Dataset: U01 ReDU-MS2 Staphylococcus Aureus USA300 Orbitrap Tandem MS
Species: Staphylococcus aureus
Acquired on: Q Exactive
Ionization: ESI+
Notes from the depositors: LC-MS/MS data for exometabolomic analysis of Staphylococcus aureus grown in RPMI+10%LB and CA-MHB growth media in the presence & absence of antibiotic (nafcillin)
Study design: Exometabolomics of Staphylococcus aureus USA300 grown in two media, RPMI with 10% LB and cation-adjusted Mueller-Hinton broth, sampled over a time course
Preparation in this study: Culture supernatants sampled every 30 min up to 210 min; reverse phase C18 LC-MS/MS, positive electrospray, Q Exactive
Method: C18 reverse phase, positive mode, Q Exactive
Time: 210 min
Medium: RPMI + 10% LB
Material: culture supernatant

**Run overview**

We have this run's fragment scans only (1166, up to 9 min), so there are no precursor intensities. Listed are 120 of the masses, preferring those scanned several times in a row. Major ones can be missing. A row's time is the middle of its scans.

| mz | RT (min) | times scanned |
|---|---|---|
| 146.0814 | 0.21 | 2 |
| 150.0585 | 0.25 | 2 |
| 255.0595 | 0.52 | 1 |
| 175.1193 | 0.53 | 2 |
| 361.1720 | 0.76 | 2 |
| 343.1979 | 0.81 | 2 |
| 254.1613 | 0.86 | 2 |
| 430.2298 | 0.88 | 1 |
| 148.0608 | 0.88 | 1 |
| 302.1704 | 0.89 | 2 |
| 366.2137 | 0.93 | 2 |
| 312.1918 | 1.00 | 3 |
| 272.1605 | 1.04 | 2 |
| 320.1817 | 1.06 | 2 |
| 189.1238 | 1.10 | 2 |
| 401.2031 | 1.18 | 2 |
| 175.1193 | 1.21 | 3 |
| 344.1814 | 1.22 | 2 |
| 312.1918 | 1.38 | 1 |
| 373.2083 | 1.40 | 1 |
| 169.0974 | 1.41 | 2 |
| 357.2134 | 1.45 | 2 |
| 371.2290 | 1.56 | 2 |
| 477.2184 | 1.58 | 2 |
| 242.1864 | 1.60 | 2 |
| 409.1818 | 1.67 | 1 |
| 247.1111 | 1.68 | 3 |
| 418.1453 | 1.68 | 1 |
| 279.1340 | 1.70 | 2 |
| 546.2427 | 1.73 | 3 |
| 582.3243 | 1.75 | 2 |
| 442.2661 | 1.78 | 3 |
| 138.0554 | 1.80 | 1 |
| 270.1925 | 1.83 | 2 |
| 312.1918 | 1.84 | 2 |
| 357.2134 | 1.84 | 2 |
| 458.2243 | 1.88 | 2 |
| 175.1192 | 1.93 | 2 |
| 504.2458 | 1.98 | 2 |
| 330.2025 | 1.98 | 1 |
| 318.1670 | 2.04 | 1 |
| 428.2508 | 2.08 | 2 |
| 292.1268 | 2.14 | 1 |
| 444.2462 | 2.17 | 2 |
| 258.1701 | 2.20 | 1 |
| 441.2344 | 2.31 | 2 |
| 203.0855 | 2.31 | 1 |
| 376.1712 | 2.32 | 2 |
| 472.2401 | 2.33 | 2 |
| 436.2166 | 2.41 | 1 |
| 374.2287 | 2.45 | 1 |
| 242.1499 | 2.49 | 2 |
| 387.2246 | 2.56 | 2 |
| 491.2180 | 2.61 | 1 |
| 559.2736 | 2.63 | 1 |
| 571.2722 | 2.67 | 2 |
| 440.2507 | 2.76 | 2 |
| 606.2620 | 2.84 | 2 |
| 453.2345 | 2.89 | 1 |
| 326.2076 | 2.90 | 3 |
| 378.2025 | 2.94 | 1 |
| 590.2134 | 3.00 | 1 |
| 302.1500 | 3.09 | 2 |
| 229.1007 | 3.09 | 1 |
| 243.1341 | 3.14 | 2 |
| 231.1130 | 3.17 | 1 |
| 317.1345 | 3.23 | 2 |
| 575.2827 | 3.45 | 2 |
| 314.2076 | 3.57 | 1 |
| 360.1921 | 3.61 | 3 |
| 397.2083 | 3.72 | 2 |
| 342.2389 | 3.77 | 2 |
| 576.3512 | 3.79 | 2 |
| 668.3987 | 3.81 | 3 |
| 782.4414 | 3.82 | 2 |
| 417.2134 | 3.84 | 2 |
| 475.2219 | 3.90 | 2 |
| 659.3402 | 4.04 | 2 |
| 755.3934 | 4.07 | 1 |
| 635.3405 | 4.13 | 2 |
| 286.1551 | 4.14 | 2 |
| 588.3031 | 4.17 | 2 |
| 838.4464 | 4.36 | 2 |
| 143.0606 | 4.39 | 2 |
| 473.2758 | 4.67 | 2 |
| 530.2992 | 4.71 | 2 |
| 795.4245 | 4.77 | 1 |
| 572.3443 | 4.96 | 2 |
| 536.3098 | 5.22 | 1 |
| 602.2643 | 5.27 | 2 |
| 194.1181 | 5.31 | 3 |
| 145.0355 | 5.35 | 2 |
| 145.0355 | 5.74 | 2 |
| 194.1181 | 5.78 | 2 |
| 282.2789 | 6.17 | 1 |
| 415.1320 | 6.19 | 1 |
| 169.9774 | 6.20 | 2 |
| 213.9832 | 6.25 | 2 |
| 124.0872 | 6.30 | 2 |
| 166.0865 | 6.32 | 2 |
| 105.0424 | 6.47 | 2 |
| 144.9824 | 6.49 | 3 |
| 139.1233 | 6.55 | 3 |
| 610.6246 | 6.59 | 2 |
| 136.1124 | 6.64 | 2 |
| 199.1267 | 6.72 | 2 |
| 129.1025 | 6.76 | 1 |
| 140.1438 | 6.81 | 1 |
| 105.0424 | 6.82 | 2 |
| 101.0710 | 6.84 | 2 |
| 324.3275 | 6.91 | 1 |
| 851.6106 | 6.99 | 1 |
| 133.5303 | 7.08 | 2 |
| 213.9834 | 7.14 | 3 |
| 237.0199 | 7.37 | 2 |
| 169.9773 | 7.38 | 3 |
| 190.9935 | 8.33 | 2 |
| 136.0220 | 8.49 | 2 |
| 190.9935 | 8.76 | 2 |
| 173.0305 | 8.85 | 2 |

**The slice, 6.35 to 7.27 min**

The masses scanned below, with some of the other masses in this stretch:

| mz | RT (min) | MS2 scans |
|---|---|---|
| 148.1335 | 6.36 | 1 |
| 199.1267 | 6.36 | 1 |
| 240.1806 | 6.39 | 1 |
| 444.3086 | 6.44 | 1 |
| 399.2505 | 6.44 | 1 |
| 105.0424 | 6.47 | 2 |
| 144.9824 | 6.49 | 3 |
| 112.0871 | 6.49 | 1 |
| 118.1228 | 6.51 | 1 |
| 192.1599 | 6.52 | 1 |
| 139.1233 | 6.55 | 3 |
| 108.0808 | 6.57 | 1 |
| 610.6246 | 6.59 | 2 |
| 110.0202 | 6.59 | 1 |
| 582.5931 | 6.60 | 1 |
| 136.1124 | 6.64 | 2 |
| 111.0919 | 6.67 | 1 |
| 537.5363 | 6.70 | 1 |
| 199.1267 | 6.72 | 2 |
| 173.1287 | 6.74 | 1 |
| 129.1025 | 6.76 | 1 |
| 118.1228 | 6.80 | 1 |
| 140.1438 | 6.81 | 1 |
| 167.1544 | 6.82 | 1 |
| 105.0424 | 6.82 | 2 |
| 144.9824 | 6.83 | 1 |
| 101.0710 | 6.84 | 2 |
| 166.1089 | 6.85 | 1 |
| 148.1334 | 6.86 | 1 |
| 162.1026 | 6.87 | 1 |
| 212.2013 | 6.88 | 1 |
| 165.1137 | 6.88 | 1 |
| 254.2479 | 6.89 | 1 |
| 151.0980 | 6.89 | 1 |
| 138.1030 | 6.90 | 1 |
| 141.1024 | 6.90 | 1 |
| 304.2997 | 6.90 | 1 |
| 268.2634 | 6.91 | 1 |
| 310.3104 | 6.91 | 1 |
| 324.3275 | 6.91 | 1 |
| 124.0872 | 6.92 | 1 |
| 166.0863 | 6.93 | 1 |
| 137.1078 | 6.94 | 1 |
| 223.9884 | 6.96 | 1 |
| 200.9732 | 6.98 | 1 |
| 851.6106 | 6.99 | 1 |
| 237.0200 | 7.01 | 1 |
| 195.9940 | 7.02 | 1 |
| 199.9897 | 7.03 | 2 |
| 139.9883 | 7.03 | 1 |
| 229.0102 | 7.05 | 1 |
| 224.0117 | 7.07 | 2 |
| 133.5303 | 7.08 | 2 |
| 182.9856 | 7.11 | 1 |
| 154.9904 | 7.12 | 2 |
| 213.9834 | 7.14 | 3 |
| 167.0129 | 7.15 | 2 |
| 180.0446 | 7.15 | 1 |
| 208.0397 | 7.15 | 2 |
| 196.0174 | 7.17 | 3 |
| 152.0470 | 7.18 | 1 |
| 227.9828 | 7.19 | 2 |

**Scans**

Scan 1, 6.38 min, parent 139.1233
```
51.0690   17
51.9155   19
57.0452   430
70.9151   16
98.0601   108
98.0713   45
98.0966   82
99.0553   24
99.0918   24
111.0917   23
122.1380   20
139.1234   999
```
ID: Ion formula probably C8H15N2+. (p = 0.57).
Peak assignments:
57.0452 C2H5N2+
98.0966 C6H12N+
99.0918 C5H11N2+
111.0917 C6H11N2+
139.1234 C8H15N2+ (precursor)

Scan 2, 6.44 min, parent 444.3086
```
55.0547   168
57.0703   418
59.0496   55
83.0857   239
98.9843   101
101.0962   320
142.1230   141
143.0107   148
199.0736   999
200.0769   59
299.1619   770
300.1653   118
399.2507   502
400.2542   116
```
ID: Ion C20H47NO7P+, likely [M+NH4]+ of C20H43O7P; structure open. (p = 0.88). Likely class: Organic phosphoric acids and derivatives.
Peak assignments:
55.0547 C4H7+
57.0703 C4H9+
59.0496 C3H7O+
83.0857 C6H11+
98.9843 H4O4P+
101.0962 C6H13O+
143.0107 C2H8O5P+
199.0736 C6H16O5P+
299.1619 C12H28O6P+
399.2507 C18H40O7P+

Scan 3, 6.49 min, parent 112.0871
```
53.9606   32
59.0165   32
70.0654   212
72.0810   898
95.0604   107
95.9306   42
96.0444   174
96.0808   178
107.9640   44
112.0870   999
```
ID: Ion C5H10N3+, likely [M+H]+ of C5H9N3; structure open. (p = 0.85).
Peak assignments:
70.0654 C4H8N+
72.0810 C4H10N+
95.0604 C5H7N2+
112.0870 C5H10N3+ (precursor)
Candidates for C5H9N3 [M+H]+, with the chance of each:
2,5-dihydropyrrole-1-carboximidamide, N=C(N)N1CC=CC1 (14%)
Histamine, NCCc1c[nH]cn1 (13%)
something else (73%)

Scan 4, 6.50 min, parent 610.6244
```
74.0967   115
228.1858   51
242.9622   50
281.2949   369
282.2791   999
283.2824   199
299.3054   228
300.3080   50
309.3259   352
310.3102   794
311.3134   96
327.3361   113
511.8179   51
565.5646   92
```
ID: Formula candidates: C38H80N3O2+ 0.59. Top candidate: [M+H]+ of C38H79N3O2. If C38H80N3O2+: fragment formulas: 310.3102 C20H40NO+, 299.3054 C18H39N2O+, 282.2791 C18H36NO+, 281.2949 C18H37N2+, 74.0967 C4H12N+. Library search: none.

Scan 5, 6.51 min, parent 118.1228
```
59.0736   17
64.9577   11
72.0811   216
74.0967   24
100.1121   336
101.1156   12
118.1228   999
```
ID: Likely N,N-Diethylethanolamine, CCN(CC)CCO (C6H15NO, [M+H]+). (p = 0.89). Likely class: Organonitrogen compounds.
Peak assignments:
72.0811 C4H10N+
74.0967 C4H12N+
100.1121 C6H14N+
118.1228 C6H16NO+ (precursor)
Candidates for C6H15NO [M+H]+, with the chance of each:
N,N-Diethylethanolamine, CCN(CC)CCO (89%)
something else (11%)

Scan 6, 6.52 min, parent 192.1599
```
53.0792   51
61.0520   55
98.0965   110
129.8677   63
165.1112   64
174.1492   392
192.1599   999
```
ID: [M+H]+ of C9H21NO3; best candidate, uncertain: Triisopropanolamine, CC(O)CN(CC(C)O)CC(C)O. (p = 0.61).
Peak assignments:
98.0965 C6H12N+
174.1492 C9H20NO2+
192.1599 C9H22NO3+ (precursor)
Candidates for C9H21NO3 [M+H]+, with the chance of each:
Triisopropanolamine, CC(O)CN(CC(C)O)CC(C)O (61%)
something else (39%)

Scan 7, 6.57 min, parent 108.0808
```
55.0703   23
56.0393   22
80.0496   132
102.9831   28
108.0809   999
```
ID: Ion C7H10N+, likely [M+H]+ of C7H9N; structure open. (p = 0.82).
Peak assignments:
80.0496 C5H6N+
108.0809 C7H10N+ (precursor)
Candidates, with the chance of each:
3-ethylpyridine, CCc1cccnc1 as [M+H]+ (28%)
1-ethylpyridin-1-ium, CC[n+]1ccccc1 as [M]+ (7%)
something else (65%)

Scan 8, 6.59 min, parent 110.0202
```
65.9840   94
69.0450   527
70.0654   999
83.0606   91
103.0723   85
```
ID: No confident formula. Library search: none.

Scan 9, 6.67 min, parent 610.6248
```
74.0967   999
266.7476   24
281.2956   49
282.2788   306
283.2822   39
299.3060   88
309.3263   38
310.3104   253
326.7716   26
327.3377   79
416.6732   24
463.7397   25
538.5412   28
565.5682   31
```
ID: Formula candidates: C38H80N3O2+ 0.84. Top candidate: [M+H]+ of C38H79N3O2. If C38H80N3O2+: peaks explained: 327.3377 C20H43N2O+, 310.3104 C20H40NO+, 299.3060 C18H39N2O+, 282.2788 C18H36NO+, 281.2956 C18H37N2+, 74.0967 C4H12N+. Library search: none.

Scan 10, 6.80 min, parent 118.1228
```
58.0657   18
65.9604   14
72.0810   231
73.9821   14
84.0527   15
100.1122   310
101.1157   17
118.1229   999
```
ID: Likely N,N-Diethylethanolamine, CCN(CC)CCO (C6H15NO, [M+H]+). (p = 0.79). Likely class: Organonitrogen compounds.
Peak assignments:
58.0657 C3H8N+
72.0810 C4H10N+
100.1122 C6H14N+
118.1229 C6H16NO+ (precursor)
Candidates for C6H15NO [M+H]+, with the chance of each:
N,N-Diethylethanolamine, CCN(CC)CCO (79%)
something else (21%)

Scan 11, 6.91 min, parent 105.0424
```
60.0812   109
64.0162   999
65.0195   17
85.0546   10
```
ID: Ion formula probably C4H6N2Na+. (p = 0.80).
Peak assignments:
64.0162 C2H3NNa+

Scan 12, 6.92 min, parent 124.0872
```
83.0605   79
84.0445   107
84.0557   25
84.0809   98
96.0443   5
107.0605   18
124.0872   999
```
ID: Ion formula C6H10N3+; adduct and structure open. (p = 0.99).
Peak assignments:
83.0605 C4H7N2+
84.0557 C3H6N3+
84.0809 C5H10N+
107.0605 C6H7N2+
124.0872 C6H10N3+ (precursor)

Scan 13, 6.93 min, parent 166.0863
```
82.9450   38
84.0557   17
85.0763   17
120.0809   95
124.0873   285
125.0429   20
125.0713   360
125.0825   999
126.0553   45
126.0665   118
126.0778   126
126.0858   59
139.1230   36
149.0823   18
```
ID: Ion formula C9H12NO2+; adduct and structure open.

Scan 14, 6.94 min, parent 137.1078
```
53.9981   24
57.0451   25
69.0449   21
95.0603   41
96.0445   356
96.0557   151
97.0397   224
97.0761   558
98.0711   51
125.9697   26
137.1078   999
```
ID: Fragments with one fitting formula: 97.0761 C5H9N2+, 95.0603 C5H7N2+. No confident formula. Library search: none.

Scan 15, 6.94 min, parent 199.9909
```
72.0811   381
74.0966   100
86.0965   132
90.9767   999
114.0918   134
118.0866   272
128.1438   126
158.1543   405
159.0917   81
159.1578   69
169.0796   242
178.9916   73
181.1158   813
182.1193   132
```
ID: No confident formula. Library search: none.

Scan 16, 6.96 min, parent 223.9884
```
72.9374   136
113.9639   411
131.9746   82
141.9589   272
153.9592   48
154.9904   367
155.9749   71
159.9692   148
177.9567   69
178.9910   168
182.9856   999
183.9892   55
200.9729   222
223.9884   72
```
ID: Reads as inorganic or metal-containing ion. (p = 0.80)

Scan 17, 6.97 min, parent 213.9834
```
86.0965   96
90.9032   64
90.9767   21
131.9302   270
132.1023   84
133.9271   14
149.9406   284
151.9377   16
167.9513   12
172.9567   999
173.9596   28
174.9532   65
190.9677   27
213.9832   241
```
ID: Reads as inorganic or metal-containing ion. (p = 0.80)

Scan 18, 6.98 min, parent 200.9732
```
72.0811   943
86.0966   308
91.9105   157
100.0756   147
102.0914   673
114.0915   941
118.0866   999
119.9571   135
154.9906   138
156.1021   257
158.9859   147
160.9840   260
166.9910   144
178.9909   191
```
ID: No confident formula. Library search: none.

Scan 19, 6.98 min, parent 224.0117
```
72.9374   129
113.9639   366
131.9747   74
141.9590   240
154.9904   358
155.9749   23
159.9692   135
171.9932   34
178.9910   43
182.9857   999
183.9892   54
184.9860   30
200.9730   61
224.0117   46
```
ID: Reads as inorganic or metal-containing ion. (p = 0.80)

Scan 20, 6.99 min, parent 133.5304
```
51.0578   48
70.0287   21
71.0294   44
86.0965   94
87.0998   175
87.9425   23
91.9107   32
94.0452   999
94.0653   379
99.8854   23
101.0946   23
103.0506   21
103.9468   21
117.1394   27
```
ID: No confident formula. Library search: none.

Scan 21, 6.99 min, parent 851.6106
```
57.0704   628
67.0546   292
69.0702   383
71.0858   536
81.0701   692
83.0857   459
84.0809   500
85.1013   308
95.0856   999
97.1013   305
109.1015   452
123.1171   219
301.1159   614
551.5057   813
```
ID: Ion formula probably C44H88N2O11P+. (p = 0.60).
Peak assignments:
57.0704 C4H9+
67.0546 C5H7+
69.0702 C5H9+
71.0858 C5H11+
81.0701 C6H9+
83.0857 C6H11+
84.0809 C5H10N+
85.1013 C6H13+
95.0856 C7H11+
97.1013 C7H13+
109.1015 C8H13+
123.1171 C9H15+
301.1159 C9H22N2O7P+
Candidates for C44H87N2O11P [M+H]+, with the chance of each:
CCCCCCCCCCCCCCCCC(=O)OCC(COP(=O)(O)OCC(O)COC(=O)C(N)CCCCN)OC(=O)CCCCCCCCCCCCCC (15%)
CCC(C)CCCCCCCCCCCCC(=O)OCC(COP(=O)(O)OCC(O)COC(=O)C(N)CCCCN)OC(=O)CCCCCCCCCCC(C)CC (9%)
CCCCCCCCCCCCCCCCC(=O)OC(COC(=O)CCCCCCCCCCCCCC)COP(=O)(O)OCC(O)COC(=O)C(N)CCCCN (in silico) (4%)
CCCCCCCCCCCCCCCC(=O)OCC(COP(=O)(O)OCC(O)COC(=O)C(N)CCCCN)OC(=O)CCCCCCCCCCCCCCC (4%)
something else (68%)

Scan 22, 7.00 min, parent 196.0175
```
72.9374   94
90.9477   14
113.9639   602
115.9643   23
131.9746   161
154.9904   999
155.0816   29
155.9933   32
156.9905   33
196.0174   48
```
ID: Reads as inorganic or metal-containing ion. (p = 0.80)

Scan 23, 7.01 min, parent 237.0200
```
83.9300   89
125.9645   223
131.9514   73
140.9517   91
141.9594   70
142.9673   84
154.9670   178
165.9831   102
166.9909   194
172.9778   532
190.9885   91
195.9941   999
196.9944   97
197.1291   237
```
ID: Reads as inorganic or metal-containing ion. (p = 0.80)

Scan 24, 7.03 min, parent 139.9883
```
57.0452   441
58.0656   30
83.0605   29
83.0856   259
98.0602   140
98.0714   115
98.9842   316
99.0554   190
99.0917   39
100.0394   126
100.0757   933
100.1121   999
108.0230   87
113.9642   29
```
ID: No confident formula. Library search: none.

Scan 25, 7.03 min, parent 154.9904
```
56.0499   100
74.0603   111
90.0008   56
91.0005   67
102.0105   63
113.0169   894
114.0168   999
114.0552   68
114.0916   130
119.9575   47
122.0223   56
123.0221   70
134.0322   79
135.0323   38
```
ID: No confident formula. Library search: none.

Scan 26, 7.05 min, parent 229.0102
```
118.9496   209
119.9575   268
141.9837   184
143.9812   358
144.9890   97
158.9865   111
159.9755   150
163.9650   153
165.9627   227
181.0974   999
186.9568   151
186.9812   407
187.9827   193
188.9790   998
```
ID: Reads as inorganic or metal-containing ion. (p = 0.80)

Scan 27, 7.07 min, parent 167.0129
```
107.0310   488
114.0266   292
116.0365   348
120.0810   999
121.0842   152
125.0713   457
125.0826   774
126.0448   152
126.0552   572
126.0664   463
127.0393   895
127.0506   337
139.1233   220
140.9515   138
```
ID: No confident formula. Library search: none.

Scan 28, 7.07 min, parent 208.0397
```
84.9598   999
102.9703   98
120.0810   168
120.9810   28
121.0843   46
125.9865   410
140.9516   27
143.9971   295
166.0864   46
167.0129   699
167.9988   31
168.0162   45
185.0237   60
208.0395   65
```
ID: Likely calcium adduct ion: CaC7H10N3O2+. (p = 0.60)

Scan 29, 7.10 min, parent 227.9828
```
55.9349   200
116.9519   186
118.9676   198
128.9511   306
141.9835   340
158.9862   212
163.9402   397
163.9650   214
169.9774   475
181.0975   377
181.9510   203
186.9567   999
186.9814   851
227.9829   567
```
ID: Reads as inorganic or metal-containing ion. (p = 0.80)

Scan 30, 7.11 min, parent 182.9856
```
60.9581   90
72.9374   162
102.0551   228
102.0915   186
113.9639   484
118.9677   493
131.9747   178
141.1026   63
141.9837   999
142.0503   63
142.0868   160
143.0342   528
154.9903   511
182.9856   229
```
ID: Reads as inorganic or metal-containing ion. (p = 0.80)

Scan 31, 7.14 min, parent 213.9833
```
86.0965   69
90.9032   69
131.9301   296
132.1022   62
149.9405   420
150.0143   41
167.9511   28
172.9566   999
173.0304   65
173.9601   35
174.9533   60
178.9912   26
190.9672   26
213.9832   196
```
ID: Reads as inorganic or metal-containing ion. (p = 0.80)

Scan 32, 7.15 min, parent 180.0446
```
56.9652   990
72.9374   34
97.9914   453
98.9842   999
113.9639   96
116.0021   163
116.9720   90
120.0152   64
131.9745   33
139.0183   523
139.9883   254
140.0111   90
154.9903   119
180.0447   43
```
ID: Likely calcium adduct ion: CaC6H10N3O+. This scan alone may not settle the call. (p = 0.72)

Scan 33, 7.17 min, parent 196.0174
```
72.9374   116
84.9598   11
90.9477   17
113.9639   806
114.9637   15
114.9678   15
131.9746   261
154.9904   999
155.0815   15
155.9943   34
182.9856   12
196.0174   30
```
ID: Reads as inorganic or metal-containing ion. (p = 0.80)

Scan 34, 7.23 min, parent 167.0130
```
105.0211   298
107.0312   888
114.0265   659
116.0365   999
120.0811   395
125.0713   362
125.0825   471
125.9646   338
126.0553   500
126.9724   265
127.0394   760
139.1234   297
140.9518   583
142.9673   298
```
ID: No confident formula. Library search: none.

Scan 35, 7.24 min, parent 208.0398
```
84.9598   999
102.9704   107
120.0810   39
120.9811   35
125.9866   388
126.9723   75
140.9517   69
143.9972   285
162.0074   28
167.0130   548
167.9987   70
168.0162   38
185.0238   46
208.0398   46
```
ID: Likely calcium adduct ion: CaC7H10N3O2+. (p = 0.60)

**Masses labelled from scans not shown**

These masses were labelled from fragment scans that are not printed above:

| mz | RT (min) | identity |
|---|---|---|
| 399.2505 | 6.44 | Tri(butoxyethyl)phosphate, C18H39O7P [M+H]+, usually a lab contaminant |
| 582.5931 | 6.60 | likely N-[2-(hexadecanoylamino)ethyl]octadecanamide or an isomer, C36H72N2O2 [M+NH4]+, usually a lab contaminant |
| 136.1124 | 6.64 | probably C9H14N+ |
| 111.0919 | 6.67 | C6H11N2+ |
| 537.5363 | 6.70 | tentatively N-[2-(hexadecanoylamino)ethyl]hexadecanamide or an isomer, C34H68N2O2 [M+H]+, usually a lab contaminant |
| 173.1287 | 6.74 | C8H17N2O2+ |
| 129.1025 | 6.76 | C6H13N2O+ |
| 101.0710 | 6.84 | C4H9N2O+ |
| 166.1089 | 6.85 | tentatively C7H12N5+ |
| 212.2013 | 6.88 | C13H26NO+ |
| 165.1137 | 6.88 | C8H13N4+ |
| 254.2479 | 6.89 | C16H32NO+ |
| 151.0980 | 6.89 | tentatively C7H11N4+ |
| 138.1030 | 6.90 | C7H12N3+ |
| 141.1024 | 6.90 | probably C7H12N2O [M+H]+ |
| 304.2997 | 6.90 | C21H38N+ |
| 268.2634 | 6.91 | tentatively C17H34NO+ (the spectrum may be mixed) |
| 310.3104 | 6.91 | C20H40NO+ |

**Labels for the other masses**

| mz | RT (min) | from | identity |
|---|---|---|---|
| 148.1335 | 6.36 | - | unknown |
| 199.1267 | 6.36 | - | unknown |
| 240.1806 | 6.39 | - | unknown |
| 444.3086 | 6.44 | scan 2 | probably C20H43O7P [M+NH4]+ |
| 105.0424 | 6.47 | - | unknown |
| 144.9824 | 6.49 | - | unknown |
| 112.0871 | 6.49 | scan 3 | probably C5H9N3 [M+H]+ |
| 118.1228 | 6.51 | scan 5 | likely N,N-Diethylethanolamine, C6H15NO [M+H]+, usually a lab contaminant |
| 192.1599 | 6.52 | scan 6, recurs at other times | tentatively Triisopropanolamine, C9H21NO3 [M+H]+, usually a lab contaminant (perhaps background, or a peak's tail) |
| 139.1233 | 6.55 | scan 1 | tentatively C8H15N2+ |
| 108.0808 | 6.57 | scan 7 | probably C7H9N [M+H]+ |
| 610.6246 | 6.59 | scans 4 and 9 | unknown |
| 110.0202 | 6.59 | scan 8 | unknown |
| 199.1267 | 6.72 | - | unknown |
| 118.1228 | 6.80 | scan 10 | likely N,N-Diethylethanolamine, C6H15NO [M+H]+, usually a lab contaminant |
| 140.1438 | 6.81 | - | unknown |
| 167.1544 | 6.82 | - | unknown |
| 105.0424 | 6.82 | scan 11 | tentatively C4H6N2Na+ |
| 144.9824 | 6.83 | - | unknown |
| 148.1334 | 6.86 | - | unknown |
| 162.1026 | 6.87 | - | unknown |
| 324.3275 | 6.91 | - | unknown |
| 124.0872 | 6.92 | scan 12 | C6H10N3+ |
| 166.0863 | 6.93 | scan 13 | probably C9H12NO2+ |
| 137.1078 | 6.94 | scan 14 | unknown |
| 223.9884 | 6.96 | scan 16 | probably an inorganic or metal-containing ion |
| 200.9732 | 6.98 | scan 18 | unknown |
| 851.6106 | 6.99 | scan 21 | tentatively C44H88N2O11P+ |
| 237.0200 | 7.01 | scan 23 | probably an inorganic or metal-containing ion |
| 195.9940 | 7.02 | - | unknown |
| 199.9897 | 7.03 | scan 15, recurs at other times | unknown (perhaps background, or a peak's tail) |
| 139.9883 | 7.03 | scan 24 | unknown |
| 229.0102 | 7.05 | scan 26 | probably an inorganic or metal-containing ion |
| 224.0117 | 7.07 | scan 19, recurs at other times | probably an inorganic or metal-containing ion (perhaps background, or a peak's tail) |
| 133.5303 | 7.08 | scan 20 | unknown |
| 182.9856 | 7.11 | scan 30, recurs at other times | probably an inorganic or metal-containing ion (perhaps background, or a peak's tail) |
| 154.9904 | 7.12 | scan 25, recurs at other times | unknown (perhaps background, or a peak's tail) |
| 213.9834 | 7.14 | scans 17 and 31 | probably an inorganic or metal-containing ion |
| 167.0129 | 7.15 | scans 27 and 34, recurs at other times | unknown (perhaps background, or a peak's tail) |
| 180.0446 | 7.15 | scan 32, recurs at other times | probably a calcium adduct ion (perhaps background, or a peak's tail) |
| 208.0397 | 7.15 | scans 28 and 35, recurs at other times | probably a calcium adduct ion (perhaps background, or a peak's tail) |
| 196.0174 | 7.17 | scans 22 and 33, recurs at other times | probably an inorganic or metal-containing ion (perhaps background, or a peak's tail) |
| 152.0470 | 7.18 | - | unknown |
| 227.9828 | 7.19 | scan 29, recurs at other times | probably an inorganic or metal-containing ion (perhaps background, or a peak's tail) |